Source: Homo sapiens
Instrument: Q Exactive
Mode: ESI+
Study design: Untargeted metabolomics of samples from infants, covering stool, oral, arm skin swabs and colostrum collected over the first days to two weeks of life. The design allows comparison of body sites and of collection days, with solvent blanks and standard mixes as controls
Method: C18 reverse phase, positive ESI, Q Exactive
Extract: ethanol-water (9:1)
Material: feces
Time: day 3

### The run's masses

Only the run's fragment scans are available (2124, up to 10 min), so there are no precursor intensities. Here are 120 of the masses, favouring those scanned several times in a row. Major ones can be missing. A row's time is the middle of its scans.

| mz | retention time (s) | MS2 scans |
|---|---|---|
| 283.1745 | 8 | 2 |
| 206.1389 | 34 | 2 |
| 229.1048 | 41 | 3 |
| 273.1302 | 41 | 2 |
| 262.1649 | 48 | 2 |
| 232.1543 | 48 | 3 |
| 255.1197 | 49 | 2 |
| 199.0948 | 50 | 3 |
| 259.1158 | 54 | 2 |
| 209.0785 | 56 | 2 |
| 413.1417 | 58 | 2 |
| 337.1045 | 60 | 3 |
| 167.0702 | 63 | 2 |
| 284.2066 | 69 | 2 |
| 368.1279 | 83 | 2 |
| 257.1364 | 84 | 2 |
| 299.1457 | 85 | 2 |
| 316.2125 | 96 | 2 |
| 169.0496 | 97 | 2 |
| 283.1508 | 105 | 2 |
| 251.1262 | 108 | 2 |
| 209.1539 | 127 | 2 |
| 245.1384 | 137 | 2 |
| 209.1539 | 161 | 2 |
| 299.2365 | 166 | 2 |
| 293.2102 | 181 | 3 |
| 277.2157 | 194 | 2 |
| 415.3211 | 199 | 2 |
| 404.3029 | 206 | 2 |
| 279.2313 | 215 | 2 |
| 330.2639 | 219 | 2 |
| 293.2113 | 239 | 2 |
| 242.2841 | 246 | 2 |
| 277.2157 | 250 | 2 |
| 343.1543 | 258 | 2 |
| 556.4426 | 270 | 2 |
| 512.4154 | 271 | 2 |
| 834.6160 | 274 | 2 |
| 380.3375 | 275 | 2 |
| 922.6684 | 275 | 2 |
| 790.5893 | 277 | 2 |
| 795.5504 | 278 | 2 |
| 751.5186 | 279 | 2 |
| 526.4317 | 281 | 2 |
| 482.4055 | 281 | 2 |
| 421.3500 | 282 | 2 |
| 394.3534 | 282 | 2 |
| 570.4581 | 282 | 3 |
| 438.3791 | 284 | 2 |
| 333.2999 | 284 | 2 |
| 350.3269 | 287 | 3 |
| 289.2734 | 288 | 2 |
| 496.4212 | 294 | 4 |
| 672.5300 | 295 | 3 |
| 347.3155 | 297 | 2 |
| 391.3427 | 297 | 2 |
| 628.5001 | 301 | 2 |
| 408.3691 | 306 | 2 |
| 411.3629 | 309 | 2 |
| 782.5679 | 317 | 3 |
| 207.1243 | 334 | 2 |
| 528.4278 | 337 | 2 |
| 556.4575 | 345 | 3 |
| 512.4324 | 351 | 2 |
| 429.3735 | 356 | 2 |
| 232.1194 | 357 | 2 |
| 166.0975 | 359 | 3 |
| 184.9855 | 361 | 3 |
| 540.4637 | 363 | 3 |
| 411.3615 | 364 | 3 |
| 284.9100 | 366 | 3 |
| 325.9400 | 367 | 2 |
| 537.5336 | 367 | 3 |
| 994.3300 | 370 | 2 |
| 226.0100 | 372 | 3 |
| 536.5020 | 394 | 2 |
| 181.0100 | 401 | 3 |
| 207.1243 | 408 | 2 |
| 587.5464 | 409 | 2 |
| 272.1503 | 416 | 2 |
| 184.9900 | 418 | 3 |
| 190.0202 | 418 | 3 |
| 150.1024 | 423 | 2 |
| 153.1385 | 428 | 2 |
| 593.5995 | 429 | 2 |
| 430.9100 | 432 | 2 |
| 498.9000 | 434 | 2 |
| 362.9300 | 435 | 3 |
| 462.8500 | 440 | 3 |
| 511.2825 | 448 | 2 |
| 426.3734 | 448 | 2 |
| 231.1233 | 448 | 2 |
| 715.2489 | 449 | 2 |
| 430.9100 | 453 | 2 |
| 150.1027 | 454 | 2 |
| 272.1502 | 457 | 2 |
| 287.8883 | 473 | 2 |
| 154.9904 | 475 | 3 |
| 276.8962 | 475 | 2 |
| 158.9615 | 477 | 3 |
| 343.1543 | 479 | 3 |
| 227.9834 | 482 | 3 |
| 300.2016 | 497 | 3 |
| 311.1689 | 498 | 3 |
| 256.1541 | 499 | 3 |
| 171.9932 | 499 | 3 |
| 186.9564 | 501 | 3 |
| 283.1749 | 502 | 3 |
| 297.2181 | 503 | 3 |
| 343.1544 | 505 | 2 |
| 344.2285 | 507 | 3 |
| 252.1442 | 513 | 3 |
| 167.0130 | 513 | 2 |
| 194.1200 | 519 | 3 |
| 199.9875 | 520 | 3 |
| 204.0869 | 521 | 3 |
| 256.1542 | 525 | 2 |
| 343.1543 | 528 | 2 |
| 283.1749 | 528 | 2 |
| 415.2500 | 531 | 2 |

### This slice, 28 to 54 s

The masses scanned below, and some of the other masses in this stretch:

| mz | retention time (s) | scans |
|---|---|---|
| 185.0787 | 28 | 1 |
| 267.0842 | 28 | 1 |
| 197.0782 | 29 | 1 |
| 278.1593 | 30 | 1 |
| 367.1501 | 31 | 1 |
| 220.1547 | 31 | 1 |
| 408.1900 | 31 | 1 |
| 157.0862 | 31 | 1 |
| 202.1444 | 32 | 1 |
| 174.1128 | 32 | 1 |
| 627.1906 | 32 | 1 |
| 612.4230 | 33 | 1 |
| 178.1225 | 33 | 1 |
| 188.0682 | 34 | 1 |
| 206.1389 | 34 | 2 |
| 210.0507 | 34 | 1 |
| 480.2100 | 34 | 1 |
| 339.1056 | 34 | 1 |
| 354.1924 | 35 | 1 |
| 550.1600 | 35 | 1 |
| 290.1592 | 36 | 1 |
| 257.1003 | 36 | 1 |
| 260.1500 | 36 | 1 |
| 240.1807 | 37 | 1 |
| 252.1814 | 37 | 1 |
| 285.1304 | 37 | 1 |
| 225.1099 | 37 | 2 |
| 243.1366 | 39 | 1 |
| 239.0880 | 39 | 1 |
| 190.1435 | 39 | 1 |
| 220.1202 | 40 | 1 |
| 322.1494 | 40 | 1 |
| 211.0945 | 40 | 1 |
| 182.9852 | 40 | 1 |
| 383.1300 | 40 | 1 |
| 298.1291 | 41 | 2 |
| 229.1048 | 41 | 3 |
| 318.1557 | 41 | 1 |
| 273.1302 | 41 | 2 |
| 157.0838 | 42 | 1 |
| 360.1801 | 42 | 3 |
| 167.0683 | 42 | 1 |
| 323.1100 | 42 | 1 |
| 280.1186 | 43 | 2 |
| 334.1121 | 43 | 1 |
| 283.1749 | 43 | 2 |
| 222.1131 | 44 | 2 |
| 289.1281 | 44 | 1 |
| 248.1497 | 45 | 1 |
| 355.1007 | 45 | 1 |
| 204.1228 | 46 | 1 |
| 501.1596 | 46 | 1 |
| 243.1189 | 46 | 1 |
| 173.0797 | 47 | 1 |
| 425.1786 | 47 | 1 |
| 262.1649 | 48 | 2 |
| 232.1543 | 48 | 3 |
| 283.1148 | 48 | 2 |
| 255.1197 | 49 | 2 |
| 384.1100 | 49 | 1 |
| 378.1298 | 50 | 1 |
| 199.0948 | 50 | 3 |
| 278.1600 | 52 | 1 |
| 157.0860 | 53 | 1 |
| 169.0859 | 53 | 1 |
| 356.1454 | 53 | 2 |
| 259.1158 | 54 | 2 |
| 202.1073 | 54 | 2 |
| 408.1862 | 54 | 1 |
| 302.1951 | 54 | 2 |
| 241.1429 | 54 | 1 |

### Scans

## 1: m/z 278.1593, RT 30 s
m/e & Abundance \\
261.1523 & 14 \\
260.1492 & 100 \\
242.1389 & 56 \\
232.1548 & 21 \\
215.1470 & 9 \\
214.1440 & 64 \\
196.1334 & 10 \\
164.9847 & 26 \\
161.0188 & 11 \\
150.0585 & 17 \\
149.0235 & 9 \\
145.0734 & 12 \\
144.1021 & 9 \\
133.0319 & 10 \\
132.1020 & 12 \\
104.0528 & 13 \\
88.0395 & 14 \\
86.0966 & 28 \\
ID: Ion C12H24NO6+, likely [M+H]+ of C12H23NO6; structure open. Estimated probability 0.94.
Peaks:
  86.0966 C5H12N+
  88.0395 C3H6NO2+
  132.1020 C6H14NO2+
  144.1021 C7H14NO2+
  149.0235 C8H5O3+
  196.1334 C11H18NO2+
  214.1440 C11H20NO3+ (loss of CH2O2 + H2O)
  232.1548 C11H22NO4+ (loss of CH2O2)
  242.1389 C12H20NO4+ (loss of 2 H2O)
  260.1492 C12H22NO5+ (loss of H2O)

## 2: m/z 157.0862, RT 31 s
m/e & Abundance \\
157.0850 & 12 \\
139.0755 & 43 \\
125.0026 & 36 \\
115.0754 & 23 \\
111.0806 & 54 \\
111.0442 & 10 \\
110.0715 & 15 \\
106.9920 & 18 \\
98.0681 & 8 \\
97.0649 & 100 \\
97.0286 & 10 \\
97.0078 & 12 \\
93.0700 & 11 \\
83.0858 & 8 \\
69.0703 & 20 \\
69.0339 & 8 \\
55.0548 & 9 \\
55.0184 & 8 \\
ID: The ion is C8H13O3+. Estimated probability 1.00.
Peaks:
  55.0184 C3H3O+
  55.0548 C4H7+
  69.0339 C4H5O+ (loss of C4H8O2)
  69.0703 C5H9+ (loss of C3H4O3)
  83.0858 C6H11+ (loss of C2H2O3)
  93.0700 C7H9+ (loss of CH2O2 + H2O)
  97.0286 C5H5O2+ (loss of C3H8O)
  97.0649 C6H9O+ (loss of C2H4O2)
  111.0442 C6H7O2+ (loss of C2H6O)
  111.0806 C7H11O+ (loss of CH2O2)
  115.0754 C6H11O2+ (loss of C2H2O)
  139.0755 C8H11O2+ (loss of H2O)
  157.0850 precursor

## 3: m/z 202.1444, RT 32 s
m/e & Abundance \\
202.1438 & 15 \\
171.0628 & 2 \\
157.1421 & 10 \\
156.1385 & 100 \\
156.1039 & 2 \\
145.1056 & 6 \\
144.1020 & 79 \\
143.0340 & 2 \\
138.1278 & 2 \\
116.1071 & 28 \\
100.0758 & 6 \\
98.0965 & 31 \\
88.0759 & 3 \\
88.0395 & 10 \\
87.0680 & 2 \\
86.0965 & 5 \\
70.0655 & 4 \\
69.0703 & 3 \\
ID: Ion C10H20NO3+, likely [M+H]+ of C10H19NO3; structure open. Estimated probability 0.96. Likely class: Carboxylic acids and derivatives.
Ranked candidates for C10H19NO3 [M+H]+:
  CC(=O)CCNC(CC(C)C)C(=O)O (in silico), p=0.07
  CCC(C)C(NCCC(C)=O)C(=O)O (in silico), p=0.05
  not listed, p=0.88
Peaks:
  86.0965 C5H12N+
  88.0395 C3H6NO2+
  98.0965 C6H12N+
  100.0758 C5H10NO+
  116.1071 C6H14NO+ (loss of C4H6O2)
  144.1020 C7H14NO2+ (loss of C3H6O)
  156.1385 C9H18NO+ (loss of CH2O2)
  202.1438 precursor

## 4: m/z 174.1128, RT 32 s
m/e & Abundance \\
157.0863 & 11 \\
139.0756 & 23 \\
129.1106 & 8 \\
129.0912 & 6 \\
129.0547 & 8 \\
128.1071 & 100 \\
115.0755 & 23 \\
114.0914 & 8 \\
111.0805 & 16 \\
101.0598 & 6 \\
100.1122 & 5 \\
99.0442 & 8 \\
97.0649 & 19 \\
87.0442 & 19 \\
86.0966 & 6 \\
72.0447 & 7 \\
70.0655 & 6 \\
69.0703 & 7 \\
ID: Ion C8H16NO3+, likely [M+H]+ of C8H15NO3; structure open. Estimated probability 0.78.
Peaks:
  69.0703 C5H9+
  70.0655 C4H8N+
  72.0447 C3H6NO+
  86.0966 C5H12N+ (loss of C3H4O3)
  87.0442 C4H7O2+ (loss of C4H9NO)
  97.0649 C6H9O+ (loss of C2H7NO2)
  99.0442 C5H7O2+ (loss of C3H9NO)
  100.1122 C6H14N+ (loss of C2H2O3)
  101.0598 C5H9O2+ (loss of C3H7NO)
  111.0805 C7H11O+ (loss of CH5NO2)
  114.0914 C6H12NO+ (loss of C2H4O2)
  115.0755 C6H11O2+ (loss of C2H5NO)
  128.1071 C7H14NO+ (loss of CH2O2)
  129.0547 C6H9O3+ (loss of C2H7N)
  129.0912 C7H13O2+ (loss of CH3NO)
  139.0756 C8H11O2+ (loss of H2O + NH3)
  157.0863 C8H13O3+ (loss of NH3)

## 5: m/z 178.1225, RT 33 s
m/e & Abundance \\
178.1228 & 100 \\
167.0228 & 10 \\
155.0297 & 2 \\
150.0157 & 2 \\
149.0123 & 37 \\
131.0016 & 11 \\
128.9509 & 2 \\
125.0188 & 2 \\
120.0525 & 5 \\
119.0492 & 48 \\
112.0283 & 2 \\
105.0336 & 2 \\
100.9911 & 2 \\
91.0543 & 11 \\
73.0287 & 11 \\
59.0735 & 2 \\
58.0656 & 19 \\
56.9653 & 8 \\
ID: [M]+ of C11H16NO; a weak lead is trimethyl(phenacyl)azanium, C[N+](C)(C)CC(=O)c1ccccc1 or something close to it. Estimated probability 0.51.
Ranked candidates for C11H16NO [M]+:
  trimethyl(phenacyl)azanium, C[N+](C)(C)CC(=O)c1ccccc1, p=0.49
  not listed, p=0.51
Peaks:
  58.0656 C3H8N+
  91.0543 C7H7+ (loss of C4H9NO)
  105.0336 C7H5O+ (loss of C4H11N)
  119.0492 C8H7O+ (loss of C3H9N)
  178.1228 precursor

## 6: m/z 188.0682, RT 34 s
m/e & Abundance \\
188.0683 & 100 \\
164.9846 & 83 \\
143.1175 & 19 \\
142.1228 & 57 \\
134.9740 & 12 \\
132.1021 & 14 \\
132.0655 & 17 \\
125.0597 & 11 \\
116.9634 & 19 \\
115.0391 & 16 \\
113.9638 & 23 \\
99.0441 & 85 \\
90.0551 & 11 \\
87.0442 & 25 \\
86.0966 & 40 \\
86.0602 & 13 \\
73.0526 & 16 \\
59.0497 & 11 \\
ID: Tentative composition C9H11NNaO2+. This ion alone may not settle the call.

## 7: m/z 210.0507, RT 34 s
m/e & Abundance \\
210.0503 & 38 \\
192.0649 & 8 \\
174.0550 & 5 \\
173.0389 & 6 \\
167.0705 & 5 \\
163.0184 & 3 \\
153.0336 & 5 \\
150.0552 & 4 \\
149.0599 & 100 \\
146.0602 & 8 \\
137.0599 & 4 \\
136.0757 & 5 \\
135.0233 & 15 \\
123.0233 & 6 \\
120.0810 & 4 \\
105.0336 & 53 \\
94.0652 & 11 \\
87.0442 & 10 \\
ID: By mass alone: 87.0442 C4H7O2+. No confident formula. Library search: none.

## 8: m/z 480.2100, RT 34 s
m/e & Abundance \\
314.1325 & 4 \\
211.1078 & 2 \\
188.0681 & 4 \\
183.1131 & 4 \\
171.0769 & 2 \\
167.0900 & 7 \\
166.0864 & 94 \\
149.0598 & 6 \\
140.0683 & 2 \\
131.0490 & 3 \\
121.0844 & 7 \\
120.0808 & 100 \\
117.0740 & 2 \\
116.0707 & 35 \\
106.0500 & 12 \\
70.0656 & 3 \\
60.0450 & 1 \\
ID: By mass alone: 120.0808 C8H10N+, 116.0707 C5H10NO2+, 106.0500 C3H8NO3+. Possible markers: 120.0808 (phenylalanine immonium). No confident formula. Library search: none.

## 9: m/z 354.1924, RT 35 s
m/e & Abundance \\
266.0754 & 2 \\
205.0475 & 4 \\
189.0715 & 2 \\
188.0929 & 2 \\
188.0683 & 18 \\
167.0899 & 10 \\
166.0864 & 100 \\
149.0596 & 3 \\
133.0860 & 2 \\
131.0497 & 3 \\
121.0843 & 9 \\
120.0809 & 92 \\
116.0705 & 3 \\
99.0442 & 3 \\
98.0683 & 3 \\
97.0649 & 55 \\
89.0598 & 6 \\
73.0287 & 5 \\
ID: By mass alone: 120.0809 C8H10N+, 89.0598 C4H9O2+. Possible markers: 120.0809 (phenylalanine immonium). No confident formula. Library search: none.

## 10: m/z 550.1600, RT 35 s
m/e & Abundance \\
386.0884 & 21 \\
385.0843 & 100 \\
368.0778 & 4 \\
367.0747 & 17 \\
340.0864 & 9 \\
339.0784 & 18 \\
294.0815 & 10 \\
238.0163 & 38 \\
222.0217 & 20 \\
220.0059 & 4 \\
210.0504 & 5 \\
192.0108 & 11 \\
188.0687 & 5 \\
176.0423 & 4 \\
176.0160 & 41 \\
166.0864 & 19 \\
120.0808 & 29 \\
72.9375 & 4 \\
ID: By mass alone: 120.0808 C8H10N+. Possible markers: 120.0808 (phenylalanine immonium). Tentative formulas, best first: C22H32NO13S+ 0.21. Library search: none.

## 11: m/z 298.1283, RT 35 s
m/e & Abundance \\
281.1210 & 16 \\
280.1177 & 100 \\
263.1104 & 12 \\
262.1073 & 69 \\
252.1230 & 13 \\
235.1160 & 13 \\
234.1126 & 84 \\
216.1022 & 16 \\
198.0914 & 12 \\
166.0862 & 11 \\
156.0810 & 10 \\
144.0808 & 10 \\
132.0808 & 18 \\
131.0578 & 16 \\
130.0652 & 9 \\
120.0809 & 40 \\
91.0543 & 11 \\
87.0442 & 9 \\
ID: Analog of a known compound (O=CC(NC(Cc1ccccc1)C(=O)O)C(O)C(O)C(O)CO); mass difference -30.0106, -CH2O. 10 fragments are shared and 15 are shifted. Likely C14H19NO6, observed as [M+H]+. The scaffold is a hypothesis.
Peaks:
  87.0442 C4H7O2+
  91.0543 C7H7+
  120.0809 C8H10N+
  130.0652 C9H8N+
  132.0808 C9H10N+
  144.0808 C10H10N+
  156.0810 C11H10N+
  166.0862 C9H12NO2+
  198.0914 C13H12NO+
  216.1022 C13H14NO2+
  234.1126 C13H16NO3+ (loss of CH2O2 + H2O)
  252.1230 C13H18NO4+ (loss of CH2O2)
  262.1073 C14H16NO4+ (loss of 2 H2O)
  280.1177 C14H18NO5+ (loss of H2O)

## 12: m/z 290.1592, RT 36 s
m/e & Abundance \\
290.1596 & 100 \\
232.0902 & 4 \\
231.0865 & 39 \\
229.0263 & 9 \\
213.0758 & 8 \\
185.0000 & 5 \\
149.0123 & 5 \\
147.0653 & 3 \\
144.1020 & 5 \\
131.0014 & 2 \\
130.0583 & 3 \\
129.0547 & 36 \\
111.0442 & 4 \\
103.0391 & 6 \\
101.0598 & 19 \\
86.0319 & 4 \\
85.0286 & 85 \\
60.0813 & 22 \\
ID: Fragments are those of a acylcarnitine. Mass fits CAR 6:1;O2, C13H23NO6, as [M+H]+.
Peaks:
  60.0813 C3H10N+
  85.0286 C4H5O2+
  101.0598 C5H9O2+
  103.0391 C4H7O3+
  111.0442 C6H7O2+
  129.0547 C6H9O3+
  144.1020 C7H14NO2+
  213.0758 C10H13O5+
  231.0865 C10H15O6+ (loss of C3H9N)
  290.1596 precursor

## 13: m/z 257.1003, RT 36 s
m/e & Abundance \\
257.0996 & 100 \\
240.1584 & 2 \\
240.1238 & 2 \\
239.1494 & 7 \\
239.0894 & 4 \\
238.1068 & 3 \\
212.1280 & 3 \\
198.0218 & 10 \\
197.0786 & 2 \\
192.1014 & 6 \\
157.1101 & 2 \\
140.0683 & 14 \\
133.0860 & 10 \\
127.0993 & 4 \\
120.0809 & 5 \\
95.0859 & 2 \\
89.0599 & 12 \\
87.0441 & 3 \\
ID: Mass differences fit H2O to 239.0894, C2H4O2 to 197.0786. By mass alone: 120.0809 C8H10N+, 95.0859 C7H11+, 89.0599 C4H9O2+, 87.0441 C4H7O2+. Possible markers: 120.0809 (phenylalanine immonium), 89.0599 (polyethylene glycol unit). No confident formula. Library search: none.

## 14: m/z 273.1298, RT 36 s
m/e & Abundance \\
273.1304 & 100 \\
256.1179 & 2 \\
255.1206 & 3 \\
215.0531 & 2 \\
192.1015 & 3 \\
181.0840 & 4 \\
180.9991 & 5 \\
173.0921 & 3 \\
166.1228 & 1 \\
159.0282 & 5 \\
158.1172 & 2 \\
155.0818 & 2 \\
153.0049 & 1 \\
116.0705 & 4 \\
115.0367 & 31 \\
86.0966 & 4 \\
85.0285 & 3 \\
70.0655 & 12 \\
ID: By mass alone: 70.0655 C4H8N+. Possible markers: 70.0655 (proline immonium). No confident formula. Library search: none.

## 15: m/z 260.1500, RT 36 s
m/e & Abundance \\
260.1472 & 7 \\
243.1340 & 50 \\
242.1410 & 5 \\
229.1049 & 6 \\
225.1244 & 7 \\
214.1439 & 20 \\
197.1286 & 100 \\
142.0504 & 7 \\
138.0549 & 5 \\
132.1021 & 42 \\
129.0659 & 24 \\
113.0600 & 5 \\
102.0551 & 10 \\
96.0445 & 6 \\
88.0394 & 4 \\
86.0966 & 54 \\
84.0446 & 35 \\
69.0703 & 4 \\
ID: Ion C12H22NO5+, likely [M+H]+ of C12H21NO5; structure open.

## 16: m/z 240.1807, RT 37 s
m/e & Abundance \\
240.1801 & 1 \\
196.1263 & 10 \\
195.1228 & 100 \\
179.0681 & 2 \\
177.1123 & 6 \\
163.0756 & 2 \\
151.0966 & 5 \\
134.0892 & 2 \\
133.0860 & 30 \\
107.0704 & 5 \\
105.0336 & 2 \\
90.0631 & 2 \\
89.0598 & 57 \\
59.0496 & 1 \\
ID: [M+NH4]+ of C10H22O5, probably 3,6,9,12-Tetraoxatetradecan-1-ol, CCOCCOCCOCCOCCO. Estimated probability 0.73. Likely class: Organooxygen compounds.
Ranked candidates for C10H22O5 [M+NH4]+:
  3,6,9,12-Tetraoxatetradecan-1-ol, CCOCCOCCOCCOCCO, p=0.73
  not listed, p=0.27
Peaks:
  89.0598 C4H9O2+
  107.0704 C4H11O3+ (piece *OCCOCCO)
  151.0966 C6H15O4+ (piece *OCCOCCOCCO)
  177.1123 C8H17O4+
  195.1228 C8H19O5+ (loss of C2H7N)
  240.1801 precursor

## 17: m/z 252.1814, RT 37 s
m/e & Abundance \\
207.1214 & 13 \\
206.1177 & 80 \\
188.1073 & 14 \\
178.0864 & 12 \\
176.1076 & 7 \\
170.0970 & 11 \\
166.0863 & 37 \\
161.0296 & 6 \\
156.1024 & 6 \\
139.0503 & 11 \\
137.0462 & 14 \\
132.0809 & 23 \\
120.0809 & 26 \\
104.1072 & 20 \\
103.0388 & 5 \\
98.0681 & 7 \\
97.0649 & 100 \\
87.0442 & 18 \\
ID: Tentative composition C11H26NO5+. This scan alone may not settle the call.

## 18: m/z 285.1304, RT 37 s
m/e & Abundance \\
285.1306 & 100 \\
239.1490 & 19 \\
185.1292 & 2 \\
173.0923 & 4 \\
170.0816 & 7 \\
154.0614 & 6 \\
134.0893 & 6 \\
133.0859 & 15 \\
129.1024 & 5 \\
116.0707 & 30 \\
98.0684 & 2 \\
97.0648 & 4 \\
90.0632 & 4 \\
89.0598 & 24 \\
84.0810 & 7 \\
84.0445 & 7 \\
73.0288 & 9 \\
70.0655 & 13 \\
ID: By mass alone: 116.0707 C5H10NO2+, 89.0598 C4H9O2+, 84.0810 C5H10N+, 84.0445 C4H6NO+, 73.0288 C3H5O2+, 70.0655 C4H8N+. Possible markers: 89.0598 (polyethylene glycol unit), 84.0810 (lysine or pipecolate immonium), 84.0445 (glutamate or glutamine fragment). No confident formula. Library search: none.

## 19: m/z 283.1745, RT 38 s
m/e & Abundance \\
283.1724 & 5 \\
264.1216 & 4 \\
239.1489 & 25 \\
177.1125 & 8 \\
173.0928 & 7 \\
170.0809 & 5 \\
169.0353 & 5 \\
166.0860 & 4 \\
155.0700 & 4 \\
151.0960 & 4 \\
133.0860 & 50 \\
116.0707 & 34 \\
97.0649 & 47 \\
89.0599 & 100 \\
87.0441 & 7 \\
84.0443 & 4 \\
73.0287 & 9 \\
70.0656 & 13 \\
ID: By mass alone: 116.0707 C5H10NO2+, 89.0599 C4H9O2+, 87.0441 C4H7O2+, 73.0287 C3H5O2+, 70.0656 C4H8N+. Possible markers: 89.0599 (polyethylene glycol unit). No confident formula. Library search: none.

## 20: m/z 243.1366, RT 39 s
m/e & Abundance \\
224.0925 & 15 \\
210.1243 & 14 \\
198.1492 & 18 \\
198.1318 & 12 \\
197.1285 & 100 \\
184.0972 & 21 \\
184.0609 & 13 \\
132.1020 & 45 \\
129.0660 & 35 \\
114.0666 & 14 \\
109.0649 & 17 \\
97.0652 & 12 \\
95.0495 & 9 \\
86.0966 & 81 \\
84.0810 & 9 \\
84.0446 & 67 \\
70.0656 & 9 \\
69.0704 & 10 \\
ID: By mass alone: 86.0966 C5H12N+, 84.0810 C5H10N+, 70.0656 C4H8N+, 69.0704 C5H9+. Possible markers: 86.0966 (leucine or isoleucine immonium). No confident formula. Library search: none.

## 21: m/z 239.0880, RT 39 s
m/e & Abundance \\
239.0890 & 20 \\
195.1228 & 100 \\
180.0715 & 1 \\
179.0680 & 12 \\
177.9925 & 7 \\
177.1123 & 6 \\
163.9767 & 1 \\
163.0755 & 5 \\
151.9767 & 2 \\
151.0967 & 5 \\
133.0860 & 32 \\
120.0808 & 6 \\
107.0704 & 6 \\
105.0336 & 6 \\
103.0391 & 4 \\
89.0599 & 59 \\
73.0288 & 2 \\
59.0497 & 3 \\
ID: Tentative composition C10H16NaO5+. This scan alone may not settle the call. Estimated probability 0.67.
Peaks:
  89.0599 C4H9O2+
  105.0336 C7H5O+
  107.0704 C4H11O3+
  133.0860 C6H13O3+
  151.0967 C6H15O4+ (loss of C4HNaO)
  163.0755 C10H11O2+
  179.0680 C8H12NaO3+ (loss of C2H4O2)
  239.0890 precursor

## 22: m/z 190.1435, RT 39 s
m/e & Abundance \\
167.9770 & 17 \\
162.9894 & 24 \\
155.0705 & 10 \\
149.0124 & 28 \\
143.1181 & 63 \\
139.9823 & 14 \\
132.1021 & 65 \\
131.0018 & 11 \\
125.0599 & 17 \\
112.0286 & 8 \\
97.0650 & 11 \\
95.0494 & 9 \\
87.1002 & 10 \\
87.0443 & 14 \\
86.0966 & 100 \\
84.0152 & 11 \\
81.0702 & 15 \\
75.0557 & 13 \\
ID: Tentative composition C9H20NO3+. Much of the strong signal is not assigned to this ion.

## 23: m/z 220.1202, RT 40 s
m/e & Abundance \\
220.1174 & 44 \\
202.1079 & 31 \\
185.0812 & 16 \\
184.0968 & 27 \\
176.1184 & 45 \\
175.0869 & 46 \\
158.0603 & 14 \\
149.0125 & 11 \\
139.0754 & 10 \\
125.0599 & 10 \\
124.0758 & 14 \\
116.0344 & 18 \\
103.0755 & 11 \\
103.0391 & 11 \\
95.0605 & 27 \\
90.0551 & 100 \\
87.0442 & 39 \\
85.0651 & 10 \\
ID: By mass alone: 95.0605 C5H7N2+. No confident formula. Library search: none.

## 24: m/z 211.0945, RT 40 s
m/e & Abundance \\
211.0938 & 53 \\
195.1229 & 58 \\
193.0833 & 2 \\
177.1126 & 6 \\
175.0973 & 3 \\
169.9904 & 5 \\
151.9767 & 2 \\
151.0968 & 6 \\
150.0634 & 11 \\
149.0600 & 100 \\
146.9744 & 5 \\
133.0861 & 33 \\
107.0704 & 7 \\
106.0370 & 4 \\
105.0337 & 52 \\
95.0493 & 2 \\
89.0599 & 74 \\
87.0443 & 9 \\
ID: The ion is C9H16NaO4+. This ion alone may not settle the call.

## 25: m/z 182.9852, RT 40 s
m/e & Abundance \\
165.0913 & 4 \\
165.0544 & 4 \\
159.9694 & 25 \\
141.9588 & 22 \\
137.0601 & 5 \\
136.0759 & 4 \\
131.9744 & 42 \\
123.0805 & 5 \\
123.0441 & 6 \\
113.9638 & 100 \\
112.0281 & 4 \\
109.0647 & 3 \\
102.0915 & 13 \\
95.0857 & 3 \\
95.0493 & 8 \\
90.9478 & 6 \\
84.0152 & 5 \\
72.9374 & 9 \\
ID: Probably not a sample metabolite as such: iron adduct ion, FeC5H7N2O2+. This scan alone may not settle the call. Estimated probability 0.92.

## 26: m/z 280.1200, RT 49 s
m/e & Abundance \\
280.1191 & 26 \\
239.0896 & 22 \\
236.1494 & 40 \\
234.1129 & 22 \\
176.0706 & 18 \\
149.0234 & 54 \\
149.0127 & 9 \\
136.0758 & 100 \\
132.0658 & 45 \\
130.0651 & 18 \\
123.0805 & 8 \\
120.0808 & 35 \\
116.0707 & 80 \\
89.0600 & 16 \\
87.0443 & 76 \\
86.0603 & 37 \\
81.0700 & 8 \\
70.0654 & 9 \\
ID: This mass peaks at the same time as that of scan 11, and the two masses fit one molecule, C14H19NO6, as [M+H]+ there and [M+H-H2O]+ here. Without that clue: Tentative formulas, best first: C11H22NO5S+ 0.78. The first would be C11H21NO5S as [M+H]+. If C11H22NO5S+: fragment formulas: 236.1494 C10H22NO5+, 176.0706 C10H10NO2+, 149.0234 C8H5O3+, 136.0758 C8H10NO+, 132.0658 C5H10NO3+, 130.0651 C9H8N+, 123.0805 C8H11O+, 120.0808 C8H10N+, 116.0707 C5H10NO2+, 89.0600 C4H9O2+, 87.0443 C4H7O2+, 86.0603 C4H8NO+, 81.0700 C6H9+, 70.0654 C4H8N+. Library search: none.

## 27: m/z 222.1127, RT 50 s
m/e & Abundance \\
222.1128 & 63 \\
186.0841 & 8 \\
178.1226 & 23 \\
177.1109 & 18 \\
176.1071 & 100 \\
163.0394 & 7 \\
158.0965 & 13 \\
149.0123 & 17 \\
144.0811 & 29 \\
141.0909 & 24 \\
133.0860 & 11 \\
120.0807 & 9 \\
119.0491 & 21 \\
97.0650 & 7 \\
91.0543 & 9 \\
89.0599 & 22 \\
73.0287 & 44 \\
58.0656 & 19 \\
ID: Ion C12H16NO3+, likely [M+H]+ of C12H15NO3; structure open. Estimated probability 0.87.
Peaks:
  58.0656 C3H8N+
  73.0287 C3H5O2+
  91.0543 C7H7+
  97.0650 C6H9O+
  119.0491 C8H7O+
  120.0807 C8H10N+
  141.0909 C8H13O2+ (loss of C4H3NO)
  144.0811 C10H10N+ (loss of C2H6O3)
  158.0965 C11H12N+ (loss of CH2O2 + H2O)
  163.0394 C9H7O3+ (loss of C3H9N)
  176.1071 C11H14NO+ (loss of CH2O2)
  178.1226 C11H16NO+ (loss of CO2)
  222.1128 precursor

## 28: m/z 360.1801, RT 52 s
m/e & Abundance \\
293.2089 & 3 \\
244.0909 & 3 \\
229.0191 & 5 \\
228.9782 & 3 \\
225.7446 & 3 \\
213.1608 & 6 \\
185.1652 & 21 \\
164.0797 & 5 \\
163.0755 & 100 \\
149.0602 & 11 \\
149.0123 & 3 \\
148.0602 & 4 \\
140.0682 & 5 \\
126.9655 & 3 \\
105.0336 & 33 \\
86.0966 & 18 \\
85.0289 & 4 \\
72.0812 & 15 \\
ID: [M+NH4]+ of C20H22O5; a weak lead is Di(propylene glycol) dibenzoate, CC(COCC(C)OC(=O)c1ccccc1)OC(=O)c1ccccc1 or something close to it. Estimated probability 0.57. Likely class: Benzene and substituted derivatives.
Ranked candidates for C20H22O5 [M+NH4]+:
  Di(propylene glycol) dibenzoate, CC(COCC(C)OC(=O)c1ccccc1)OC(=O)c1ccccc1, p=0.28
  2-(2-benzoyloxypropoxy)propyl benzoate, CC(COC(=O)c1ccccc1)OCC(C)OC(=O)c1ccccc1, p=0.13
  3-(3-benzoyloxypropoxy)propyl benzoate, O=C(OCCCOCCCOC(=O)c1ccccc1)c1ccccc1, p=0.09
  2-(1-benzoyloxypropan-2-yloxy)propyl benzoate, CC(COC(=O)c1ccccc1)OC(C)COC(=O)c1ccccc1, p=0.08
  not listed, p=0.42
Peaks:
  105.0336 C7H5O+
  149.0602 C9H9O2+
  163.0755 C10H11O2+

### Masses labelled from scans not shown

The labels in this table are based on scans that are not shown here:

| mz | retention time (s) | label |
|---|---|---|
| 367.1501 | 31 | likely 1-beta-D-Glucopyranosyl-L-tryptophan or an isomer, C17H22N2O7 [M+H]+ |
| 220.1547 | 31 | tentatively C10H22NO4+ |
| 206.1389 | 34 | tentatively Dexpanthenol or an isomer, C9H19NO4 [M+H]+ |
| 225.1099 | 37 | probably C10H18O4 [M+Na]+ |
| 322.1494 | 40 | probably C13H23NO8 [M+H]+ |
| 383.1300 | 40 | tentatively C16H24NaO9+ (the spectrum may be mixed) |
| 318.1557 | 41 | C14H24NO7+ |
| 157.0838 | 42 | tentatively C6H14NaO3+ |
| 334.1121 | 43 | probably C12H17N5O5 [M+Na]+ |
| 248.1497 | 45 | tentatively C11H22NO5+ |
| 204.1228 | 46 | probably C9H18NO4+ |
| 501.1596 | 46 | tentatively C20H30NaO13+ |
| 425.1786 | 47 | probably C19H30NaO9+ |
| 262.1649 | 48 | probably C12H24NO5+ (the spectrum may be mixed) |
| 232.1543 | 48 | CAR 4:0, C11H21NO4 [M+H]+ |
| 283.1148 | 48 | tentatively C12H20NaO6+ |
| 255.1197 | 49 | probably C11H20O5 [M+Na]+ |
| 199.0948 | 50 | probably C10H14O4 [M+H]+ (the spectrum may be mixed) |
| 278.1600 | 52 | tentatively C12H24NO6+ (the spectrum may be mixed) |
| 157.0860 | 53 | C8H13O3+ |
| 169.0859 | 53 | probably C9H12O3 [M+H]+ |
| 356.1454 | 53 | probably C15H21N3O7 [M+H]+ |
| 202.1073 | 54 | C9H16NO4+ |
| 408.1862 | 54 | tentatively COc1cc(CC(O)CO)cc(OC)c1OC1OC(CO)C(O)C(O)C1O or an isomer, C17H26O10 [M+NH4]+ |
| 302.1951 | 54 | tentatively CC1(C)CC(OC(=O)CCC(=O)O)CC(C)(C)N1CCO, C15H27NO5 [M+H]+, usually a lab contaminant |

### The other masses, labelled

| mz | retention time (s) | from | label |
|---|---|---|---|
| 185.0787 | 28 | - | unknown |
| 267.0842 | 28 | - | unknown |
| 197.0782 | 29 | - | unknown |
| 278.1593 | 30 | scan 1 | probably C12H23NO6 [M+H]+ |
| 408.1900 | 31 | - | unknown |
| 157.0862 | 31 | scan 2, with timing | probably [M+H-NH3]+ of the molecule that gives 174.1128 (C8H15NO3) |
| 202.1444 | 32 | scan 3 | probably C10H19NO3 [M+H]+ |
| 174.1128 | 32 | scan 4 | probably C8H15NO3 [M+H]+ |
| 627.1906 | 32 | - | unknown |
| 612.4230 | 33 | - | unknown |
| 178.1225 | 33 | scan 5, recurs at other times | tentatively trimethyl(phenacyl)azanium or an isomer, C11H16NO [M]+ (perhaps background, or a peak's tail) |
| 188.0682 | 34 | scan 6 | tentatively C9H11NNaO2+ |
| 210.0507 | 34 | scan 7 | unknown |
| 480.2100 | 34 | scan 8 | unknown |
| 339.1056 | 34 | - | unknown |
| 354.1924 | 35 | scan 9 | unknown |
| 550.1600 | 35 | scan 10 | unknown |
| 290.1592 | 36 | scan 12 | CAR 6:1;O2, C13H23NO6 [M+H]+ |
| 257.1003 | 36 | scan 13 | unknown |
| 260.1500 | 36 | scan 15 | probably C12H21NO5 [M+H]+ |
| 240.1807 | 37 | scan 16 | likely 3,6,9,12-Tetraoxatetradecan-1-ol, C10H22O5 [M+NH4]+, usually a lab contaminant |
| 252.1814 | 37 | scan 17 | tentatively C11H26NO5+ |
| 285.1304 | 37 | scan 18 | unknown |
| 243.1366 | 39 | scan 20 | unknown |
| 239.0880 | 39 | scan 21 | tentatively C10H16NaO5+ |
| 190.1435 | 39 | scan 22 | tentatively C9H20NO3+ (the spectrum may be mixed) |
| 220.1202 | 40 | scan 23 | unknown |
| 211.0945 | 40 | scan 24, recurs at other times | probably C9H16NaO4+ (perhaps background, or a peak's tail) |
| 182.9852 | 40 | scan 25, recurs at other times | probably an iron adduct ion (perhaps background, or a peak's tail) |
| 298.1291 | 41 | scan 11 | probably C14H19NO6 [M+H]+ |
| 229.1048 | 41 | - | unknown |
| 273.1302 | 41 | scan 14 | unknown |
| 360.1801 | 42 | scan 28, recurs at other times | tentatively Di(propylene glycol) dibenzoate or an isomer, C20H22O5 [M+NH4]+, usually a lab contaminant (perhaps background, or a peak's tail) |
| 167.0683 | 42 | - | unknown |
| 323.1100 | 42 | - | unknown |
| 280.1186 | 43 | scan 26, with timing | probably [M+H-H2O]+ of the molecule that gives 298.1291 (C14H19NO6) |
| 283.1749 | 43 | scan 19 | unknown |
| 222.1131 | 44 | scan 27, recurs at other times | probably C12H15NO3 [M+H]+ (perhaps background, or a peak's tail) |
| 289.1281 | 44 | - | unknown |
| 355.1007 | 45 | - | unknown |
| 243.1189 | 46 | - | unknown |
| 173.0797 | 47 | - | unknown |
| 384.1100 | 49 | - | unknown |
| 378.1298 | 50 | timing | probably [M+Na]+ of the molecule that gives 356.1454 (C15H21N3O7) |
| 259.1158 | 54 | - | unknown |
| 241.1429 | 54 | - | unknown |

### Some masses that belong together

- At 32 s, 2 masses probably come from one molecule, C8H15NO3: 174.1128 [M+H]+ and 157.0862 [M+H-NH3]+.
- At 41 s, 2 masses probably come from one molecule, C14H19NO6: 298.1291 [M+H]+ and 280.1186 [M+H-H2O]+.
- At 53 s, 2 masses probably come from one molecule, C15H21N3O7: 356.1454 [M+H]+ and 378.1298 [M+Na]+.